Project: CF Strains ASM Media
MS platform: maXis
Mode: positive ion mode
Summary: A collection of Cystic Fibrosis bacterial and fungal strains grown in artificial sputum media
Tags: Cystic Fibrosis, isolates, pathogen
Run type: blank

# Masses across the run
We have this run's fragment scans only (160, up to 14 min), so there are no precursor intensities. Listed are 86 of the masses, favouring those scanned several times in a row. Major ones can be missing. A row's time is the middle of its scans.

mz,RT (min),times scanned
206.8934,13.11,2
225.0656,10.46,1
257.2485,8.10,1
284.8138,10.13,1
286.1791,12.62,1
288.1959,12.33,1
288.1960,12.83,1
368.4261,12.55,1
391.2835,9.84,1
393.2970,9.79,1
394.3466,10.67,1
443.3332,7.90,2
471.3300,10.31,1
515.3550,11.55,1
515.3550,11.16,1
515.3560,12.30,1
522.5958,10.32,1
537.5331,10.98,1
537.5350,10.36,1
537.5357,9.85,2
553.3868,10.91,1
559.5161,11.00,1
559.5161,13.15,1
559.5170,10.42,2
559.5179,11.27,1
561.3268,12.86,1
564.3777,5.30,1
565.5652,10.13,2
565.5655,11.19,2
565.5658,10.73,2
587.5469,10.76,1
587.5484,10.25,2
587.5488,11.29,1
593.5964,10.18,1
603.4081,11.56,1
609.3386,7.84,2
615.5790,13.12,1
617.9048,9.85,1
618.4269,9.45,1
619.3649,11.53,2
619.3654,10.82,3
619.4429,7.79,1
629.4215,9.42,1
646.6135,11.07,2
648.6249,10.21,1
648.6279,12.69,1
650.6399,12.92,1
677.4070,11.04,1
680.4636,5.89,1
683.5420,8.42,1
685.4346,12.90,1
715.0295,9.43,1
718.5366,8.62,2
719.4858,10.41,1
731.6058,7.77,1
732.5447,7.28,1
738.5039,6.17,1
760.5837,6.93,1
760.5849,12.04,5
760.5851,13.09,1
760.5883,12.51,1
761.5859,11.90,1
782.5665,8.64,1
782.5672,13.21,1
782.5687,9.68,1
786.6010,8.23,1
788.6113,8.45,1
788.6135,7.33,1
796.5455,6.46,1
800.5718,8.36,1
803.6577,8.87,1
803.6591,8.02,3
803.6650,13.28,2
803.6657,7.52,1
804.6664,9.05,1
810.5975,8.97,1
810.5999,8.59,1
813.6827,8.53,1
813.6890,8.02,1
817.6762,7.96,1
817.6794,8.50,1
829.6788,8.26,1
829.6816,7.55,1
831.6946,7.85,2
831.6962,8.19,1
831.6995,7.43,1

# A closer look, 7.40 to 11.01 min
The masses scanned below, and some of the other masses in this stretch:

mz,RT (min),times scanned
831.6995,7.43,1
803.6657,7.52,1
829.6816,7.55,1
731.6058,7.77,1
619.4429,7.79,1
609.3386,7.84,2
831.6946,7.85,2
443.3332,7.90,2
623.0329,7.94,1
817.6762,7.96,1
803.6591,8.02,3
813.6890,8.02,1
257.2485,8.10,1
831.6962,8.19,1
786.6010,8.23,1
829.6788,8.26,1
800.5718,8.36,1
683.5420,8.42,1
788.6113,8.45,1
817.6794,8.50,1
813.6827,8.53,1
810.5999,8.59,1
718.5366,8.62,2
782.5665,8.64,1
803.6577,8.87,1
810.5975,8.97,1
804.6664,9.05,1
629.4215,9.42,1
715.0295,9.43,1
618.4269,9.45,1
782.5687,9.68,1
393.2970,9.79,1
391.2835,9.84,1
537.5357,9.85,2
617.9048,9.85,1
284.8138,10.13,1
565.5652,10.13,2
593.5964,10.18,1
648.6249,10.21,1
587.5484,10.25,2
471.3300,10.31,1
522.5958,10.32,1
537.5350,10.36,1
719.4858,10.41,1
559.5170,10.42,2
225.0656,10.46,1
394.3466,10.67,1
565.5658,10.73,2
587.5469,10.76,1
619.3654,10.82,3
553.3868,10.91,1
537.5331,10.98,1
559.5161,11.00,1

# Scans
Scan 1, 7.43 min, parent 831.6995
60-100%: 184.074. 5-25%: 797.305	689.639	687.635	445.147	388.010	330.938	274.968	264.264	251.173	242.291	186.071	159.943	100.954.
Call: Best ion formula, uncertain: C47H96N2O7P+. A better scan would help confirm this. Estimated probability 0.73.

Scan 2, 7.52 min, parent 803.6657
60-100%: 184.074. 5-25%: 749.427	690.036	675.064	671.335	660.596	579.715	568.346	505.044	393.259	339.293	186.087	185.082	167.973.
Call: Best ion formula, uncertain: C45H92N2O7P+.
Fragment ions:
660.596 C42H78NO4+
186.087 C5H17NO4P+
184.074 C5H15NO4P+

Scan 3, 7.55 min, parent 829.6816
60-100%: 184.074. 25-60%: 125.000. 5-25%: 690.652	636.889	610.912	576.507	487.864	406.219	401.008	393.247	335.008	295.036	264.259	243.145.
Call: Best ion formula, uncertain: C47H94N2O7P+. Estimated probability 0.57.
Fragment ions:
690.652 C41H89NO4P+ (C6H5NO3 lost)
243.145 C8H24N2O4P+
125.000 C2H6O4P+

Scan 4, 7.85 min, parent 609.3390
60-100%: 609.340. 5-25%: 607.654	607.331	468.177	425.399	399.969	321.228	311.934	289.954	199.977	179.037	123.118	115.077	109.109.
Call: Best ion formula, uncertain: C34H50NaO8+. This ion alone may not settle the call.

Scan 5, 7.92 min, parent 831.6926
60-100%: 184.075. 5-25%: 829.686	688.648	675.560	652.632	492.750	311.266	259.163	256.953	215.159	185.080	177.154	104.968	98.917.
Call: Best ion formula, uncertain: C47H96N2O7P+.

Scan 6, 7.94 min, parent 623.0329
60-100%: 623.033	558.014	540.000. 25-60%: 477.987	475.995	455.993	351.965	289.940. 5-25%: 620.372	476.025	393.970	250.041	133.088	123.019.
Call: Unknown.

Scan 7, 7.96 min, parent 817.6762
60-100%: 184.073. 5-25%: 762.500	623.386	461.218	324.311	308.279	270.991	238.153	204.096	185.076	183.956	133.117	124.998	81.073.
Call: Best ion formula, uncertain: C46H94N2O7P+. Estimated probability 0.57.
Fragment ions:
184.073 C5H15NO4P+
124.998 C4HN2O3+

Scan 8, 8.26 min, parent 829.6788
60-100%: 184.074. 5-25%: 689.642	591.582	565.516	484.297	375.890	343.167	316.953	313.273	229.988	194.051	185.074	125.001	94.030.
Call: Best ion formula, uncertain: C47H94N2O7P+. Estimated probability 0.74.
Fragment ions:
591.582 C38H75N2O2+
313.273 C19H37O3+
184.074 C5H15NO4P+
125.001 C2H6O4P+

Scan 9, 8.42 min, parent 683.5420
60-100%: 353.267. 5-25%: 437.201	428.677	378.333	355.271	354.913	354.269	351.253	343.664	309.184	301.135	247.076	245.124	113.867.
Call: The ion is C38H76NaO8+. A better scan would help confirm this. Estimated probability 0.91.

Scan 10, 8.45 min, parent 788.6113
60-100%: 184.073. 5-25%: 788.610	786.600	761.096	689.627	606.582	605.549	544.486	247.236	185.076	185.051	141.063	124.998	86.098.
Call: Likely formula C44H86NO8P ([M+H]+, ion C44H87NO8P+). Estimated probability 0.74. Likely class: Glycerophospholipids.
Fragment ions:
788.610 C44H87NO8P+ (precursor)
606.582 C39H76NO3+ (C5H11O5P lost)
605.549 C39H73O4+ (C5H14NO4P lost)
544.486 C32H67NO3P+
184.073 C5H15NO4P+
86.098 C5H12N+

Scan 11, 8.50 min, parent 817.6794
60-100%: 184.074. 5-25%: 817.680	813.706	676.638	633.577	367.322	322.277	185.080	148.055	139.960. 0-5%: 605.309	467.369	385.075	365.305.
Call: Best ion formula, uncertain: C46H94N2O7P+. Estimated probability 0.74.
Fragment ions:
817.680 C46H94N2O7P+ (precursor)
676.638 C40H87NO4P+ (C6H7NO3 lost)
322.277 C20H36NO2+
185.080 C9H13O4+
184.074 C5H15NO4P+

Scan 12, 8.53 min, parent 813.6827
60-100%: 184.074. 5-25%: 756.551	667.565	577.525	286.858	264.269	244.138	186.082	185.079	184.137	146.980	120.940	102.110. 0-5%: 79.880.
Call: Probably SM 42:2;O2, C47H93N2O6P, as [M+H]+. Estimated probability 0.74.
Fragment ions:
264.269 C18H34N+

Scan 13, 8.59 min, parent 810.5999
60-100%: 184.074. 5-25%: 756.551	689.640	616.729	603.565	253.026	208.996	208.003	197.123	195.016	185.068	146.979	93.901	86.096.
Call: Probably PC 38:4, C46H84NO8P, as [M+H]+. Estimated probability 0.74.
Fragment ions:
756.551 C42H79NO8P+ (C4H6 lost)
689.640 C45H85O4+ (CNO4P lost)
184.074 C5H15NO4P+
86.096 C5H12N+

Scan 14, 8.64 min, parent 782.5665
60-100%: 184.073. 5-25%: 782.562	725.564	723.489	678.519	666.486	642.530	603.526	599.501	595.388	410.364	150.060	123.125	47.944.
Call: A weak lead: PC 36:4, C44H80NO8P, [M+H]+. Estimated probability 0.57.
Fragment ions:
782.562 C44H81NO8P+ (precursor)
678.519 C40H73NO5P+ (C4H8O3 lost)
666.486 C38H69NO6P+ (C6H12O2 lost)
599.501 C39H67O4+ (C5H14NO4P lost)
410.364 C25H48NO3+
184.073 C5H15NO4P+

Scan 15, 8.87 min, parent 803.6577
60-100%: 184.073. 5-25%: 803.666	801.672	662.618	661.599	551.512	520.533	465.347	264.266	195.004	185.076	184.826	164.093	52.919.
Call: Best ion formula, uncertain: C45H92N2O7P+. A better scan would help confirm this. Estimated probability 0.82.
Fragment ions:
803.666 C45H92N2O7P+ (precursor)
662.618 C39H85NO4P+ (C6H7NO3 lost)
551.512 C34H67N2O3+
465.347 C23H50N2O5P+
184.073 C5H15NO4P+
164.093 C6H14NO4+

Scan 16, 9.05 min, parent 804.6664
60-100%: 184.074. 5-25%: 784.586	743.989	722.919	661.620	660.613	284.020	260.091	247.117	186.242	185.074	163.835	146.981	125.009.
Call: Best ion formula, uncertain: C45H92N2O7P+. What was isolated is the M+1 isotope of that ion. Estimated probability 0.64.

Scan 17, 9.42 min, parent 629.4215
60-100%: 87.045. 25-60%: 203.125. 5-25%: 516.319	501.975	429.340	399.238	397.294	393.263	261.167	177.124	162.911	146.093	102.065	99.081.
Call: Low-mass fragments fit 102.065 C3H8N3O+, 87.045 C4H7O2+.

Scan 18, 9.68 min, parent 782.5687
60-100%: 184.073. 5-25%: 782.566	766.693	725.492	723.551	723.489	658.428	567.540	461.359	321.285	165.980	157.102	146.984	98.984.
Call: Probably PC 36:4, C44H80NO8P, as [M+H]+. Estimated probability 0.85.
Fragment ions:
782.566 C44H81NO8P+ (precursor)
461.359 C29H49O4+
184.073 C5H15NO4P+
157.102 C12H13+
146.984 C4H4O4P+
98.984 H4O4P+

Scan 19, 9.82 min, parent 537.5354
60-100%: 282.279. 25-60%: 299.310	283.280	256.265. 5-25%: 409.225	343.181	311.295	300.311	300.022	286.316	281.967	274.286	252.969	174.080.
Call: Best ion formula, uncertain: C34H69N2O2+. Some main peaks are unassigned, so the spectrum may be mixed.

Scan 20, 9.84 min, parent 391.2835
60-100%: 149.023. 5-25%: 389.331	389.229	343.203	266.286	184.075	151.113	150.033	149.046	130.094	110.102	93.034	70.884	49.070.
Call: Likely formula C24H38O4 ([M+H]+, ion C24H39O4+). Estimated probability 0.71. Likely class: Benzene and substituted derivatives.
Fragment ions:
149.023 C8H5O3+
93.034 C6H5O+

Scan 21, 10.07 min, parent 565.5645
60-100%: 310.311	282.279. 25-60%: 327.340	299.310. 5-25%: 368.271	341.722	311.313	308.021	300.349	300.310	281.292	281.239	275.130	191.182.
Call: [M+H]+ of C36H72N2O2; a weak lead is N-[2-(hexadecanoylamino)ethyl]octadecanamide, CCCCCCCCCCCCCCCCCC(=O)NCCNC(=O)CCCCCCCCCCCCCCC or something close to it. A better scan would help confirm this. Estimated probability 0.69.
Fragment ions:
327.340 C20H43N2O+
310.311 C20H40NO+
282.279 C18H36NO+

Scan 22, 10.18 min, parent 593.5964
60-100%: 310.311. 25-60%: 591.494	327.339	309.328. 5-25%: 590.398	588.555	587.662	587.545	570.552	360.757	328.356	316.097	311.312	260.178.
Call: Best ion formula, uncertain: C38H77N2O2+.

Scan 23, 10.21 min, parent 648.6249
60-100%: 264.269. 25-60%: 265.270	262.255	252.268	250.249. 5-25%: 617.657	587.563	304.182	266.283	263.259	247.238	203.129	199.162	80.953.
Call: The ion is C42H82NO3+. A better scan would help confirm this.

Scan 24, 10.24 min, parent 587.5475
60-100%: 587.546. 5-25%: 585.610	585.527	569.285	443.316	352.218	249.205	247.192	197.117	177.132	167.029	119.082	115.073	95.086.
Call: Best ion formula, uncertain: C36H72N2NaO2+. This ion alone may not settle the call.

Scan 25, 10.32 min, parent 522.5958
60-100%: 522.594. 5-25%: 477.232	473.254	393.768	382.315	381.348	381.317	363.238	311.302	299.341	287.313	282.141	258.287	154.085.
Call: Best ion formula, uncertain: C36H76N+. A better scan would help confirm this.

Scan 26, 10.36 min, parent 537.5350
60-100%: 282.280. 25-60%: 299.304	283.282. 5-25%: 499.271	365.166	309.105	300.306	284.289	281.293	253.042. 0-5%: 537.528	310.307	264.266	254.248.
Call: Best ion formula, uncertain: C34H69N2O2+. Estimated probability 0.57.
Fragment ions:
299.304 C18H39N2O+
282.280 C18H36NO+
281.293 C18H37N2+
254.248 C16H32NO+
Possible structures for C34H68N2O2 [M+H]+ (probability):
N-[2-(hexadecanoylamino)ethyl]hexadecanamide, CCCCCCCCCCCCCCCC(=O)NCCNC(=O)CCCCCCCCCCCCCCC (0.37)
other (0.63)

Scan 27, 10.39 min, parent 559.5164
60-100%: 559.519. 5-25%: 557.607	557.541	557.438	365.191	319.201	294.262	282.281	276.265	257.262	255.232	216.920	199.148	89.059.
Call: Best ion formula, uncertain: C34H68N2NaO2+. This ion alone may not settle the call.

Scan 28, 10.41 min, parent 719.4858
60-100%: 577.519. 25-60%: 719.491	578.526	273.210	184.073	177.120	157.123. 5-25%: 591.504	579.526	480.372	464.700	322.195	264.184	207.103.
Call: Low-mass fragments fit 157.123 C9H17O2+.

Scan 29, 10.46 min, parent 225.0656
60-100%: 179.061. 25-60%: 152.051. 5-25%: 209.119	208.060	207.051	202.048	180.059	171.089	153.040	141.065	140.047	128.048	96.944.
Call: C13H8N2O2, seen as [M+H]+; assigned to phenazine-1-carboxylic acid, O=C(O)c1cccc2nc3ccccc3nc12. Estimated probability 0.90. Likely class: Diazanaphthalenes. A better scan would help confirm this.
Fragment ions:
179.061 C12H7N2+ (CH2O2 lost)
152.051 C11H6N+ (C2H3NO2 lost)
Possible structures for C13H8N2O2 [M+H]+ (probability):
phenazine-1-carboxylic acid, O=C(O)c1cccc2nc3ccccc3nc12 (0.90)
other (0.10)

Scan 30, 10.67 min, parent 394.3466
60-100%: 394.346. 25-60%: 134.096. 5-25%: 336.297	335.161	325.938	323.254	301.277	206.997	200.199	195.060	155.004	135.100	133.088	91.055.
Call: Best ion formula, uncertain: C28H44N+. A better scan would help confirm this.

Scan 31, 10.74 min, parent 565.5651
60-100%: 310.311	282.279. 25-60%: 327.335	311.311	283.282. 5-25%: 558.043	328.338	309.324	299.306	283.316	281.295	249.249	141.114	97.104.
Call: [M+H]+ of C36H72N2O2; a weak lead is N-[2-(hexadecanoylamino)ethyl]octadecanamide, CCCCCCCCCCCCCCCCCC(=O)NCCNC(=O)CCCCCCCCCCCCCCC or something close to it. A better scan would help confirm this. Estimated probability 0.69.
Fragment ions:
327.335 C20H43N2O+
310.311 C20H40NO+
299.306 C18H39N2O+
282.279 C18H36NO+
281.295 C18H37N2+

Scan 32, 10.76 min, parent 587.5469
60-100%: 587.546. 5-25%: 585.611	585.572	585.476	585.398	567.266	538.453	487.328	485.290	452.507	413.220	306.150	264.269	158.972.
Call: Appears at about the same time as scan 31, and together they fit one molecule, C36H72N2O2, as [M+H]+ there and [M+Na]+ here. So this ion is probably C36H72N2NaO2+.

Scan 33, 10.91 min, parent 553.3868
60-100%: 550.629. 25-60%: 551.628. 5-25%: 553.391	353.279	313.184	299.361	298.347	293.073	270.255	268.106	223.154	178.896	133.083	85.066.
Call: Best ion formula, uncertain: C30H58NaO5S+. A better scan would help confirm this. Some main peaks are unassigned, so the spectrum may be mixed.

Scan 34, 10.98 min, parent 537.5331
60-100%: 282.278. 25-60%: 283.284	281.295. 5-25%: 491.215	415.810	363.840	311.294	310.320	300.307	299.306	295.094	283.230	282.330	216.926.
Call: Likely formula C34H68N2O2 ([M+H]+, ion C34H69N2O2+). A better scan would help confirm this. Estimated probability 0.74.
Fragment ions:
311.294 C20H39O2+
299.306 C18H39N2O+
282.278 C18H36NO+
281.295 C18H37N2+
Possible structures for C34H68N2O2 [M+H]+ (probability):
N-[2-(hexadecanoylamino)ethyl]hexadecanamide, CCCCCCCCCCCCCCCC(=O)NCCNC(=O)CCCCCCCCCCCCCCC (0.21)
2-hexyl-N-[2-(2-hexyldecanoylamino)ethyl]decanamide, CCCCCCCCC(CCCCCC)C(=O)NCCNC(=O)C(CCCCCC)CCCCCCCC (0.03)
other (0.76)

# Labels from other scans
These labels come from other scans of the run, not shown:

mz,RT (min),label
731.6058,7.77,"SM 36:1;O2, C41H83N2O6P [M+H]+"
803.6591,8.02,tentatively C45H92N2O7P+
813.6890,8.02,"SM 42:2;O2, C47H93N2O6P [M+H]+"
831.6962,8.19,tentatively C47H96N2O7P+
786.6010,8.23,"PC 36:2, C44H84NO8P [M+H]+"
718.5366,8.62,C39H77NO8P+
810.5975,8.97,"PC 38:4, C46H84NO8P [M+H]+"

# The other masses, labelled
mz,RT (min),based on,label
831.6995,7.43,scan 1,tentatively C47H96N2O7P+
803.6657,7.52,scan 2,tentatively C45H92N2O7P+
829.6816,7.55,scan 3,tentatively C47H94N2O7P+
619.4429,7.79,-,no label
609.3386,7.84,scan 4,tentatively C34H50NaO8+
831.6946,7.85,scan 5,tentatively C47H96N2O7P+
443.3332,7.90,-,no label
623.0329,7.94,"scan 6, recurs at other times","no label (perhaps background, or a peak's tail)"
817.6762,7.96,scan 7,tentatively C46H94N2O7P+
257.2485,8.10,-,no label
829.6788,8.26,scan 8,tentatively C47H94N2O7P+
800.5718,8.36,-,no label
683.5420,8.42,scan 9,probably C38H76NaO8+
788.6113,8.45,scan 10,probably C44H86NO8P [M+H]+
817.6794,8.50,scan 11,tentatively C46H94N2O7P+
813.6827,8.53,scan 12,"likely SM 42:2;O2, C47H93N2O6P [M+H]+"
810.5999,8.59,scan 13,"likely PC 38:4, C46H84NO8P [M+H]+"
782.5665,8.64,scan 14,"tentatively PC 36:4, C44H80NO8P [M+H]+"
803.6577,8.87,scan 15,tentatively C45H92N2O7P+
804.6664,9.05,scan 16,perhaps an isotope peak of C45H92N2O7P+
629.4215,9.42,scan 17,no label
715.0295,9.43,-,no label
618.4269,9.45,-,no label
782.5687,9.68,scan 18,"likely PC 36:4, C44H80NO8P [M+H]+"
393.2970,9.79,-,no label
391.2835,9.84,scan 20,probably C24H38O4 [M+H]+
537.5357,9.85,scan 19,tentatively C34H69N2O2+ (the spectrum may be mixed)
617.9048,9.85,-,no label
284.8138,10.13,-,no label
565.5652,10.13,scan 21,"tentatively N-[2-(hexadecanoylamino)ethyl]octadecanamide or an isomer, C36H72N2O2 [M+H]+, usually a lab contaminant"
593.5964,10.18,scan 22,tentatively C38H77N2O2+
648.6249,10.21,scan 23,probably C42H82NO3+
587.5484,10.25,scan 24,tentatively C36H72N2NaO2+
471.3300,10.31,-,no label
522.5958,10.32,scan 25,tentatively C36H76N+
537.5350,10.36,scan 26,tentatively C34H69N2O2+
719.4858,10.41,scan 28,no label
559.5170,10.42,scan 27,tentatively C34H68N2NaO2+
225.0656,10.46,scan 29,"likely phenazine-1-carboxylic acid, C13H8N2O2 [M+H]+"
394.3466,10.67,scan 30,tentatively C28H44N+
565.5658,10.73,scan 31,"tentatively N-[2-(hexadecanoylamino)ethyl]octadecanamide or an isomer, C36H72N2O2 [M+H]+, usually a lab contaminant"
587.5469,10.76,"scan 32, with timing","probably [M+Na]+ of the molecule that gives 565.5658 (tentatively N-[2-(hexadecanoylamino)ethyl]octadecanamide or an isomer), usually a lab contaminant"
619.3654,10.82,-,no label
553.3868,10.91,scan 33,tentatively C30H58NaO5S+ (the spectrum may be mixed)
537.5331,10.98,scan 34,probably C34H68N2O2 [M+H]+
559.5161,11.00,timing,probably [M+Na]+ of the molecule that gives 537.5331 (C34H68N2O2)

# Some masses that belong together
- At 10.73 min, 2 masses probably come from one molecule, tentatively N-[2-(hexadecanoylamino)ethyl]octadecanamide or an isomer (C36H72N2O2), usually a lab contaminant: 565.5658 [M+H]+ and 587.5469 [M+Na]+.
- At 10.98 min, 2 masses probably come from one molecule, C34H68N2O2: 537.5331 [M+H]+ and 559.5161 [M+Na]+.